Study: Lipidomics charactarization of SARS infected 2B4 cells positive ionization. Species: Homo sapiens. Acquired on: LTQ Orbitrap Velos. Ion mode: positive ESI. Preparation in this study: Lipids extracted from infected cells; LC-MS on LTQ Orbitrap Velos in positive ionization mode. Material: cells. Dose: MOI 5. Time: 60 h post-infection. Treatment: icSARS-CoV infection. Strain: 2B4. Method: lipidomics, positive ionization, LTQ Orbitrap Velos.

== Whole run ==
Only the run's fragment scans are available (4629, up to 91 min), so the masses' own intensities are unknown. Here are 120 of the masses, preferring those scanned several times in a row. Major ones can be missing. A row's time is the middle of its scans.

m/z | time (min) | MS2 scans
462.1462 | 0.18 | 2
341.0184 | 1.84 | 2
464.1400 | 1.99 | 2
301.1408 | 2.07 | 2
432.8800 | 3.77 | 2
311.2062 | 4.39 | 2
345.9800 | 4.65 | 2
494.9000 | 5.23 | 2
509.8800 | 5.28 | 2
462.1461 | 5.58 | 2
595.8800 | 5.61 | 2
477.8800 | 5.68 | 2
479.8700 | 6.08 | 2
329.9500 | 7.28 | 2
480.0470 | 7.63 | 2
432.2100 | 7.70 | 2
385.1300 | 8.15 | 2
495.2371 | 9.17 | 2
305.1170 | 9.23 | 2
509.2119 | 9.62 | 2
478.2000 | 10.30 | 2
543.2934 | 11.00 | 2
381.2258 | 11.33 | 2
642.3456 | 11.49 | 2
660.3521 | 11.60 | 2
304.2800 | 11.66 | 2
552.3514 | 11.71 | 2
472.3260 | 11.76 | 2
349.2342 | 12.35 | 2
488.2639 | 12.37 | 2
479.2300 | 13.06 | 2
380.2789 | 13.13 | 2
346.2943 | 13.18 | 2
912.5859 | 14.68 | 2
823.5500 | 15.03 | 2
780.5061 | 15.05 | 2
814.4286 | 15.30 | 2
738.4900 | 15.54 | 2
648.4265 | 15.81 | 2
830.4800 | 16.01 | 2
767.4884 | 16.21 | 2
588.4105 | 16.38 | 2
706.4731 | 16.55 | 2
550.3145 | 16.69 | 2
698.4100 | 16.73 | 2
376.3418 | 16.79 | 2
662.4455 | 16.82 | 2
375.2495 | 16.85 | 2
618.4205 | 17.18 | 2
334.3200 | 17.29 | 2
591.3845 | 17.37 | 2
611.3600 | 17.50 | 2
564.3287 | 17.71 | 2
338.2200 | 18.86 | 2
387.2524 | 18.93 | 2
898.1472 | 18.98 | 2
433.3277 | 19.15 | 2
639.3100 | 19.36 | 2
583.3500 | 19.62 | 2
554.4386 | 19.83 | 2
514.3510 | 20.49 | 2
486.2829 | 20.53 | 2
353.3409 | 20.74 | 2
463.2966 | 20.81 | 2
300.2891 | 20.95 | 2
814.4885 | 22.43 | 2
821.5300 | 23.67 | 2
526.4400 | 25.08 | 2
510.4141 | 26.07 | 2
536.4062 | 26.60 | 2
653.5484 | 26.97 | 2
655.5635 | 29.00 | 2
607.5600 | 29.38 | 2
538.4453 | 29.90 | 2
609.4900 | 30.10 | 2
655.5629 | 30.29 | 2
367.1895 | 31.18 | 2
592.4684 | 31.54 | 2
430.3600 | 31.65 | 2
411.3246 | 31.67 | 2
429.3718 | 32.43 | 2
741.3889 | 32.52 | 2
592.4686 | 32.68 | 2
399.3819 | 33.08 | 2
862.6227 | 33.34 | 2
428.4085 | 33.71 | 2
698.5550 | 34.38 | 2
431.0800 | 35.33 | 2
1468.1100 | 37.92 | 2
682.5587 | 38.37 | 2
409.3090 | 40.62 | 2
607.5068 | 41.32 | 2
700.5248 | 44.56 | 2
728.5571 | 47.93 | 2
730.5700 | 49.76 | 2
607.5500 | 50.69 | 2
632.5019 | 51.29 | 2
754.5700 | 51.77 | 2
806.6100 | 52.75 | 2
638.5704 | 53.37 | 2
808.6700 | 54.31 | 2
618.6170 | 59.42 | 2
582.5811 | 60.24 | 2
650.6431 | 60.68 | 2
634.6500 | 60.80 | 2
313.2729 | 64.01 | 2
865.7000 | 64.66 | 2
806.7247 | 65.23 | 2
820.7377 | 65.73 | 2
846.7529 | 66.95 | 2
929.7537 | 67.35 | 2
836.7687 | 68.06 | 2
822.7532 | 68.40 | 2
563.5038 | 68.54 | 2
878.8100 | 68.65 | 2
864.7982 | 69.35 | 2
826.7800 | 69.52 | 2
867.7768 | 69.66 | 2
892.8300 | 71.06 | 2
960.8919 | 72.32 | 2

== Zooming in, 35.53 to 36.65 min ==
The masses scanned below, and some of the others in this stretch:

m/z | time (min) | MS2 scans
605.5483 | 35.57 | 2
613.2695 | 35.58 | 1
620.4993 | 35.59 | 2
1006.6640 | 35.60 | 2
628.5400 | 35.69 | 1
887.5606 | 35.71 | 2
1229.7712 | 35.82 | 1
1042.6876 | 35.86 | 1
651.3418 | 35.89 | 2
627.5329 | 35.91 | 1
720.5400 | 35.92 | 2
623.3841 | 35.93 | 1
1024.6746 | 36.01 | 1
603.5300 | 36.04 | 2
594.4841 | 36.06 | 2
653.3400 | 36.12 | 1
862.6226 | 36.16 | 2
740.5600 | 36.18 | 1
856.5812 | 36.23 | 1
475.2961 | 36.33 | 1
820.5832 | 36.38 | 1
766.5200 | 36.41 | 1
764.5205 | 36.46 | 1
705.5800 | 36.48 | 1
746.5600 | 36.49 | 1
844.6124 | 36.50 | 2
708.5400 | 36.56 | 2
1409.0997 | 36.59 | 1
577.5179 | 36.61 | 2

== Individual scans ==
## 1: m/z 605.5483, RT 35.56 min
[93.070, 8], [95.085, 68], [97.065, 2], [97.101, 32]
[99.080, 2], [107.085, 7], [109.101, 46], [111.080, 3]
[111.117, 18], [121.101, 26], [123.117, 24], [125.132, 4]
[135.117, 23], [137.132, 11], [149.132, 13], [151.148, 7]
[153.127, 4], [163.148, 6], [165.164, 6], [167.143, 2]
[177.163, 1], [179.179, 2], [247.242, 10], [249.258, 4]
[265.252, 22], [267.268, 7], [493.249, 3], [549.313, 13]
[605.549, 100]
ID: Ion C39H73O4+, likely [M+H-H2O]+ of C39H74O5; structure open.
Peak assignments: 93.070 C7H9+; 95.085 C7H11+; 97.101 C7H13+; 107.085 C8H11+; 109.101 C8H13+; 111.080 C7H11O+; 111.117 C8H15+; 121.101 C9H13+; 123.117 C9H15+; 125.132 C9H17+; 135.117 C10H15+; 137.132 C10H17+; 149.132 C11H17+; 151.148 C11H19+; 153.127 C10H17O+; 163.148 C12H19+; 165.164 C12H21+; 247.242 C18H31+; 249.258 C18H33+; 265.252 C18H33O+; 267.268 C18H35O+; 605.549 C39H73O4+ precursor

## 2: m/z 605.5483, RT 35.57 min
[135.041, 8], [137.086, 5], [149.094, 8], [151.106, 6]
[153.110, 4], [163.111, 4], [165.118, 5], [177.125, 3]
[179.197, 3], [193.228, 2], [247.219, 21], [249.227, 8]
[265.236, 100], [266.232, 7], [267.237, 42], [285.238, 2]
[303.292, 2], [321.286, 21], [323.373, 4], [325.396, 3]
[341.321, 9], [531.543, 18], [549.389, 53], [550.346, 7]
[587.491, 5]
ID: The ion is C39H73O4+. This scan alone may not settle the call. Some main peaks are unassigned, so the spectrum may be mixed.

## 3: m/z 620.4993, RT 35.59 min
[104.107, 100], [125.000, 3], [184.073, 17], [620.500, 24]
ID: Lipid LPC O-26:1 (C34H70NO6P, [M+H]+); chains and positions are not fixed.
Peak assignments: 104.107 C5H14NO+; 184.073 C5H15NO4P+; 620.500 C34H71NO6P+ precursor

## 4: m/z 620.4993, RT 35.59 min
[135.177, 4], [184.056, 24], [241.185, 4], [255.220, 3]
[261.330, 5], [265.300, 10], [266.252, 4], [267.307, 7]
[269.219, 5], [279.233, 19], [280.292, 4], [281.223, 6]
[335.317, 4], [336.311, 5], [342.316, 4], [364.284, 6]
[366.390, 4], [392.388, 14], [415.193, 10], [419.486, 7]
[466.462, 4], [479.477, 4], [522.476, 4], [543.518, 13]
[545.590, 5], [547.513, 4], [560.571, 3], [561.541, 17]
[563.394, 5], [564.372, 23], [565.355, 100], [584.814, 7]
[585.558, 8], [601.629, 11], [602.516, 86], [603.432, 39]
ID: The ion is C34H71NO6P+. This scan alone may not settle the call.

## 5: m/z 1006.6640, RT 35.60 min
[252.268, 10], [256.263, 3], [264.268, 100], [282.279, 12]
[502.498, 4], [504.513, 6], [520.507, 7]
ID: Ion C52H96NO17+, likely [M+H-H2O]+ of C52H97NO18; structure open. Class: Sphingolipids.
Structure candidates for C52H97NO18 [M+H-H2O]+, most likely first: CCCCCCCCCCCCCC=CC(O)C(COC1OC(CO)C(OC2OC(CO)C(OC3OC(CO)C(O)C(O)C3O)C(O)C2O)C(O)C1O)NC(=O)CCCCCCCCCCCCCCC (0.24); iGb3Cer d18:1/16:0, CCCCCCCCCCCCCC=CC(O)C(COC1OC(CO)C(OC2OC(CO)C(O)C(OC3OC(CO)C(O)C(O)C3O)C2O)C(O)C1O)NC(=O)CCCCCCCCCCCCCCC (0.06); CCCCCCCCCCCCCC=CC(O)C(COC1OC(COC2OC(COC3OC(CO)C(O)C(O)C3O)C(O)C(O)C2O)C(O)C(O)C1O)NC(=O)CCCCCCCCCCCCCCC (0.04); none of these (0.66)
Peak assignments: 252.268 C17H34N+; 264.268 C18H34N+; 282.279 C18H36NO+; 504.513 C34H66NO+

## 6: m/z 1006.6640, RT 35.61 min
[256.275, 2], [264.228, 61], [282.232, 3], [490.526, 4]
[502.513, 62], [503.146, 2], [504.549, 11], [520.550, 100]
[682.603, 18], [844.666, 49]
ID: The ion is C52H96NO17+. This scan alone may not settle the call. Some main peaks are unassigned, so the spectrum may be mixed.

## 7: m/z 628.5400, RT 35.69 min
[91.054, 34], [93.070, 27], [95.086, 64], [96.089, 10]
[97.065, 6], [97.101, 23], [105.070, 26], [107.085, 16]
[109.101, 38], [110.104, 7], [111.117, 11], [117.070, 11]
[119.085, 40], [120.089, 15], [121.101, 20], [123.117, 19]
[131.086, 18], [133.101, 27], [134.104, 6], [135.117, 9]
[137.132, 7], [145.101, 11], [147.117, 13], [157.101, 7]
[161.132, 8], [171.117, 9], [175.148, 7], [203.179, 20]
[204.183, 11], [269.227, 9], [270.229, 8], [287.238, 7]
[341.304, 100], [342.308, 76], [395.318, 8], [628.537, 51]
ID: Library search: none. No confident formula. Small ions: 171.117 C13H15+, 161.132 C12H17+, 157.101 C12H13+, 147.117 C11H15+, 145.101 C11H13+, 137.132 C10H17+, 135.117 C10H15+, 133.101 C10H13+, 131.086 C10H11+, 123.117 C9H15+, 121.101 C9H13+, 119.085 C9H11+, 117.070 C9H9+, 111.117 C8H15+, 109.101 C8H13+, 107.085 C8H11+, 105.070 C8H9+, 97.101 C7H13+, 97.065 C6H9O+, 95.086 C7H11+, 93.070 C7H9+, 91.054 C7H7+. Possible markers: 91.054 (benzyl or tropylium).

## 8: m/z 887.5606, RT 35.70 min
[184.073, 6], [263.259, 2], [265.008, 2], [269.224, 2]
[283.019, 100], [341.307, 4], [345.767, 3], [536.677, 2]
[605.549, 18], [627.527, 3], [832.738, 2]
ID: Ion C45H85NaO13P+, likely [M+Na]+ of C45H85O13P; structure open. Class: Glycerophospholipids.
Peak assignments: 283.019 C6H13NaO9P+

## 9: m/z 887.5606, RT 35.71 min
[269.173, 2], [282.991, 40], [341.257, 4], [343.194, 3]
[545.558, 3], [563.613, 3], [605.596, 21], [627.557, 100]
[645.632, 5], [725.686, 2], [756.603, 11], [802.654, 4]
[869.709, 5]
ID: Ion C45H85NaO13P+, likely [M+Na]+ of C45H85O13P; structure open. This scan alone may not settle the call.

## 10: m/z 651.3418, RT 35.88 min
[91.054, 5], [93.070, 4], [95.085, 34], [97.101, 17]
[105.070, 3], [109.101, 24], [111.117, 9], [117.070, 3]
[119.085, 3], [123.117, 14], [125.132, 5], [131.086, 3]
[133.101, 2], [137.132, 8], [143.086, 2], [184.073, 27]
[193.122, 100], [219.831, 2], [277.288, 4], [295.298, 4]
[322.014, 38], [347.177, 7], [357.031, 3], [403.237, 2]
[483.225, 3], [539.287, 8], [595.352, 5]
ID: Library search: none. Candidate ion formulas, none certain: C40H47N2O6+, score 0.13. Small ions: 137.132 C10H17+, 123.117 C9H15+, 111.117 C8H15+, 109.101 C8H13+, 97.101 C7H13+, 95.085 C7H11+, 91.054 C7H7+.

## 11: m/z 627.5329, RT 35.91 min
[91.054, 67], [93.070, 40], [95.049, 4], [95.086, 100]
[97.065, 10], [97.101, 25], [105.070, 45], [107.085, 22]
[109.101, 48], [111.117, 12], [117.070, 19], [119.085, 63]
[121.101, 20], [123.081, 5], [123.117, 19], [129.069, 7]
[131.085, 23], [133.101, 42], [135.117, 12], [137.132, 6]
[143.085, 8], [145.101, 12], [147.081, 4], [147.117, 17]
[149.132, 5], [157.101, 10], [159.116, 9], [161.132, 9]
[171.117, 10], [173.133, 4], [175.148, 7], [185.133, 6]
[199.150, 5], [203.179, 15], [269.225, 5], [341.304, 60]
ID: Ion C41H71O4+, likely [M+H-H2O]+ of C41H72O5; structure open. Class: Glycerolipids.
Peak assignments: 91.054 C7H7+; 93.070 C7H9+; 95.086 C7H11+; 97.065 C6H9O+; 97.101 C7H13+; 105.070 C8H9+; 107.085 C8H11+; 109.101 C8H13+; 111.117 C8H15+; 117.070 C9H9+; 119.085 C9H11+; 121.101 C9H13+; 123.117 C9H15+; 129.069 C10H9+; 131.085 C10H11+; 133.101 C10H13+; 135.117 C10H15+; 137.132 C10H17+; 143.085 C11H11+; 145.101 C11H13+; 147.117 C11H15+; 149.132 C11H17+; 157.101 C12H13+; 159.116 C12H15+; 161.132 C12H17+; 171.117 C13H15+; 175.148 C13H19+; 185.133 C14H17+; 203.179 C15H23+; 269.225 C20H29+; 341.304 C21H41O3+

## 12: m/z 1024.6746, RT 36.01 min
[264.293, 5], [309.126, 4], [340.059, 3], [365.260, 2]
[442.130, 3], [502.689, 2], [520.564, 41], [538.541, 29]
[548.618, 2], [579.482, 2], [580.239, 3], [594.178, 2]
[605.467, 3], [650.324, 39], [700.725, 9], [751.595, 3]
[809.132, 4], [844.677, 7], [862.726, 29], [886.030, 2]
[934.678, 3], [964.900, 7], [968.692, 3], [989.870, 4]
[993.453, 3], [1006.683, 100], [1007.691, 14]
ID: Best ion formula, uncertain: C52H98NO18+. This scan alone may not settle the call. Some main peaks are unassigned, so the spectrum may be mixed.

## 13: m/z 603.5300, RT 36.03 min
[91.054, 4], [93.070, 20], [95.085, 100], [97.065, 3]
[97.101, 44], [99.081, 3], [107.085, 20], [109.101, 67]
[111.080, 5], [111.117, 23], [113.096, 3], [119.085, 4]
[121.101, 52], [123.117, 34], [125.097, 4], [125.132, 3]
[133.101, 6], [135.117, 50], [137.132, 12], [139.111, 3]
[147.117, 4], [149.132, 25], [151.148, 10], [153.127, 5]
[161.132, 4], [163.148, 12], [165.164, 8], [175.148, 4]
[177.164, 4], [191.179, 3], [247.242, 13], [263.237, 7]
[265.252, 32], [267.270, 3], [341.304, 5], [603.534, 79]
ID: Ion C39H71O4+, likely [M+H-H2O]+ of C39H72O5; structure open. Class: Glycerolipids.
Peak assignments: 93.070 C7H9+; 95.085 C7H11+; 97.101 C7H13+; 107.085 C8H11+; 109.101 C8H13+; 111.080 C7H11O+; 111.117 C8H15+; 119.085 C9H11+; 121.101 C9H13+; 123.117 C9H15+; 125.097 C8H13O+; 133.101 C10H13+; 135.117 C10H15+; 137.132 C10H17+; 149.132 C11H17+; 151.148 C11H19+; 153.127 C10H17O+; 163.148 C12H19+; 165.164 C12H21+; 175.148 C13H19+; 177.164 C13H21+; 247.242 C18H31+; 263.237 C18H31O+; 265.252 C18H33O+; 341.304 C21H41O3+; 603.534 C39H71O4+ precursor

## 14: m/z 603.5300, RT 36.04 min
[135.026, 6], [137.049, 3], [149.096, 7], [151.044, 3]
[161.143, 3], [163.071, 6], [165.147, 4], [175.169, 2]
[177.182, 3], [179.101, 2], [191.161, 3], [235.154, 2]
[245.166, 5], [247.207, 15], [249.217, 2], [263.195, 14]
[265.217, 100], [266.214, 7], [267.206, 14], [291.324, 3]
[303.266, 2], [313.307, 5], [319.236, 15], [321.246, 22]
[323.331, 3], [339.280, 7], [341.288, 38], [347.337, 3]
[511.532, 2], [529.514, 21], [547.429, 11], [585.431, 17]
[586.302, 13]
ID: Best ion formula, uncertain: C39H71O4+. This scan alone may not settle the call.

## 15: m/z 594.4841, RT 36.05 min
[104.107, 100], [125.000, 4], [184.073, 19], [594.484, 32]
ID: The ion is C32H69NO6P+. Class: Glycerophospholipids.
Peak assignments: 104.107 C5H14NO+; 184.073 C5H15NO4P+; 594.484 C32H69NO6P+ precursor

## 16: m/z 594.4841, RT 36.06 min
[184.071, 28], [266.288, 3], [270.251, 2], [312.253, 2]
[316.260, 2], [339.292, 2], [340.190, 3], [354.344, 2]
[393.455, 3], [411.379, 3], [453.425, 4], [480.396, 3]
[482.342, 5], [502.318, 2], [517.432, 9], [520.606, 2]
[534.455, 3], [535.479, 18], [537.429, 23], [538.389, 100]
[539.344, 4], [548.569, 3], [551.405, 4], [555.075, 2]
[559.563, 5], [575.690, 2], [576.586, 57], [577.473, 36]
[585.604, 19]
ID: Best ion formula, uncertain: C32H69NO6P+. Some main peaks are unassigned, so the spectrum may be mixed.

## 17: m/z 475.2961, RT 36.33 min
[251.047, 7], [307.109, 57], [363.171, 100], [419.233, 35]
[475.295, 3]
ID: Ion C28H44O4P+, likely [M+H]+ of C28H43O4P; structure open. Class: Organic phosphoric acids and derivatives.
Structure candidates for C28H43O4P [M+H]+, most likely first: bis(2,4-ditert-butylphenyl) hydrogen phosphate, CC(C)(C)c1ccc(OP(=O)(O)Oc2ccc(C(C)(C)C)cc2C(C)(C)C)c(C(C)(C)C)c1 (0.36); none of these (0.64)
Peak assignments: 251.047 C12H12O4P+; 307.109 C16H20O4P+; 363.171 C20H28O4P+; 419.233 C24H36O4P+ (C4H8 lost); 475.295 C28H44O4P+ precursor

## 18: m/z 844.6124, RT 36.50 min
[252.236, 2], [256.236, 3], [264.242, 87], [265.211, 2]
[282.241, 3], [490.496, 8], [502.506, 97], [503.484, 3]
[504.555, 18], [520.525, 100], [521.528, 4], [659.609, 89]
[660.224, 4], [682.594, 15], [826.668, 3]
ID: The ion is C46H86NO12+. This scan alone may not settle the call.

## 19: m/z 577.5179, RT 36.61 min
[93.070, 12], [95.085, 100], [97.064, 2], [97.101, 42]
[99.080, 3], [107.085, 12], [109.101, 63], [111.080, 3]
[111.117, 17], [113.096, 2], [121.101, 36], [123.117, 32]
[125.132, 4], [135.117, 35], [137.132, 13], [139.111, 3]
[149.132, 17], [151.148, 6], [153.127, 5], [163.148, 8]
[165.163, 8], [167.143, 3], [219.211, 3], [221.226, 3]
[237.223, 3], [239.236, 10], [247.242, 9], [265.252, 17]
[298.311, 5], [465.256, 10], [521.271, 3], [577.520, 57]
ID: The ion is C37H69O4+. Class: Glycerolipids.
Peak assignments: 93.070 C7H9+; 95.085 C7H11+; 97.101 C7H13+; 107.085 C8H11+; 109.101 C8H13+; 111.117 C8H15+; 121.101 C9H13+; 123.117 C9H15+; 135.117 C10H15+; 137.132 C10H17+; 149.132 C11H17+; 151.148 C11H19+; 153.127 C10H17O+; 163.148 C12H19+; 165.163 C12H21+; 239.236 C16H31O+; 247.242 C18H31+; 265.252 C18H33O+; 577.520 C37H69O4+ precursor

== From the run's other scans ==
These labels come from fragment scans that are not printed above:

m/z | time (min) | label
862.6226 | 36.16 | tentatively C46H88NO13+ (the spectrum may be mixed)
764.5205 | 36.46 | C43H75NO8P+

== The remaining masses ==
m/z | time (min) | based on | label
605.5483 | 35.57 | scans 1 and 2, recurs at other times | probably C39H74O5 [M+H-H2O]+ (perhaps background, or a peak's tail)
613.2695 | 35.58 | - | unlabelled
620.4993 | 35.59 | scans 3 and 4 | LPC O-26:1, C34H70NO6P [M+H]+
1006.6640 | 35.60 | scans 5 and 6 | probably C52H97NO18 [M+H-H2O]+
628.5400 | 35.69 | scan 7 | unlabelled
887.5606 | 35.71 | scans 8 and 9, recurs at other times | probably C45H85O13P [M+Na]+ (perhaps background, or a peak's tail)
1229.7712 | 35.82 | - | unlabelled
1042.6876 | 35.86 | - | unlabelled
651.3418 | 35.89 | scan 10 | unlabelled
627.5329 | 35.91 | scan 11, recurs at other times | probably C41H72O5 [M+H-H2O]+ (perhaps background, or a peak's tail)
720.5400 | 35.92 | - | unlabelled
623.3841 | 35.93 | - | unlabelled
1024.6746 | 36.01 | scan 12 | tentatively C52H98NO18+ (the spectrum may be mixed)
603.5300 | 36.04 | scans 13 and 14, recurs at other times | probably C39H72O5 [M+H-H2O]+ (perhaps background, or a peak's tail)
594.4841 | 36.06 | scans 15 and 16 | C32H69NO6P+
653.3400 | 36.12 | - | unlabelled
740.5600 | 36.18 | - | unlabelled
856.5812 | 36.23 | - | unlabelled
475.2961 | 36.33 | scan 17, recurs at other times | probably C28H43O4P [M+H]+ (perhaps background, or a peak's tail)
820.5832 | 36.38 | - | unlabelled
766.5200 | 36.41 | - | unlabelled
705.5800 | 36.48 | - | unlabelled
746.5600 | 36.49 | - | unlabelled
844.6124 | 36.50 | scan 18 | probably C46H86NO12+
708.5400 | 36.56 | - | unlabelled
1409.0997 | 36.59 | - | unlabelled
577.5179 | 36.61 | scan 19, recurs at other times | C37H69O4+ (perhaps background, or a peak's tail)